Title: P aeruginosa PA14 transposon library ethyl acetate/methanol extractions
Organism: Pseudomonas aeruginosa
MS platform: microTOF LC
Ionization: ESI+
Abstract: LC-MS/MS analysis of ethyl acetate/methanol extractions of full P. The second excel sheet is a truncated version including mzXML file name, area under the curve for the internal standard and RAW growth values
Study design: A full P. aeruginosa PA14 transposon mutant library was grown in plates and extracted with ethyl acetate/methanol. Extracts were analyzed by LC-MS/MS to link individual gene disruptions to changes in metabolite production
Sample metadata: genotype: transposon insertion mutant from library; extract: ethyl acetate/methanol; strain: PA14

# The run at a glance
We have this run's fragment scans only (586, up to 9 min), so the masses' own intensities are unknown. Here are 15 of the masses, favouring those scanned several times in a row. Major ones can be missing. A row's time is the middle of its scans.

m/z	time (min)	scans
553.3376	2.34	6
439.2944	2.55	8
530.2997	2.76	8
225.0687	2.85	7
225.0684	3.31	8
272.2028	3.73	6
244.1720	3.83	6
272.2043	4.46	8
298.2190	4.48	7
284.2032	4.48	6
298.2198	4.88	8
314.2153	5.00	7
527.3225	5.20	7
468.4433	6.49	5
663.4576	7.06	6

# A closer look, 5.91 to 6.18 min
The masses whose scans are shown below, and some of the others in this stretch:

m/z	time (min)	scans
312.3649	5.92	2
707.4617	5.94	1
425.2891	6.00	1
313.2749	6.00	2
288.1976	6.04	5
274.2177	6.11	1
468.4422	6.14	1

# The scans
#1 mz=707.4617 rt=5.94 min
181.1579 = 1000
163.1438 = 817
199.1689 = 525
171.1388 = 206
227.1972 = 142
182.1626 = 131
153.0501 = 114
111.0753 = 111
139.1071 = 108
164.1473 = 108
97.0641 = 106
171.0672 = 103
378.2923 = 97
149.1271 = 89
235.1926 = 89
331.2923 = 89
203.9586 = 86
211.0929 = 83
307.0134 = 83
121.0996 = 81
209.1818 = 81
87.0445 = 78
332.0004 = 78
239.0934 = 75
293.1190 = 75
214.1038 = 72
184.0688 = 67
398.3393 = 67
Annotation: Best ion formula, uncertain: C36H67O13+. This scan alone may not settle the call. Estimated probability 0.69.
Chance of each structure for C36H66O13 [M+H]+: CCCCCCCCCC(CC(=O)O)OC(=O)CC(CCCCCCCCC)OC1OC(C)C(O)C(O)C1OC1OC(C)C(O)C(O)C1O: 14%; other: 86%
Fragment ions: 87.0445 = C4H7O2+; 97.0641 = C6H9O+; 121.0996 = C9H13+; 171.1388 = C10H19O2+; 181.1579 = C12H21O+; 199.1689 = C12H23O2+; 235.1926 = C12H27O4+; 239.0934 = C12H15O5+; 293.1190 = C19H17O3+

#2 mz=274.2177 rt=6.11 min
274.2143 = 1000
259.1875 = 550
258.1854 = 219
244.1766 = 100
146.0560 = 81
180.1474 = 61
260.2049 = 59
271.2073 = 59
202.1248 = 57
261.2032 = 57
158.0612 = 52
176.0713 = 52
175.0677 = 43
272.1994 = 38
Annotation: Ion formula C18H28NO+; adduct and structure open. This scan alone may not settle the call.

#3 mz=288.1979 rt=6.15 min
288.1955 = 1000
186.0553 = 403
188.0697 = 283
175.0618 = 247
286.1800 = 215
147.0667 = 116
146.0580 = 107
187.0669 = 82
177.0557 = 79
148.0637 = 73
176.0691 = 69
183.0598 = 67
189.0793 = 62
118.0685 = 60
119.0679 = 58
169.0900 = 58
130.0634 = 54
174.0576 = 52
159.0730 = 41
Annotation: Ion formula C18H26NO2+; adduct and structure open.

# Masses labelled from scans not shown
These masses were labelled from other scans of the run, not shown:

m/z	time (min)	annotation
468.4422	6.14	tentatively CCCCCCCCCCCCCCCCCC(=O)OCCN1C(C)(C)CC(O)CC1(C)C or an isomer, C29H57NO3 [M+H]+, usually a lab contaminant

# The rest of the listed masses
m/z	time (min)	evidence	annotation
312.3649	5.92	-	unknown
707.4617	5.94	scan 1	tentatively C36H67O13+
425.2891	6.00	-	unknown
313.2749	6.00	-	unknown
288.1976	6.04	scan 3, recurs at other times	probably C18H26NO2+ (perhaps background, or a peak's tail)
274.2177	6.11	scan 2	probably C18H28NO+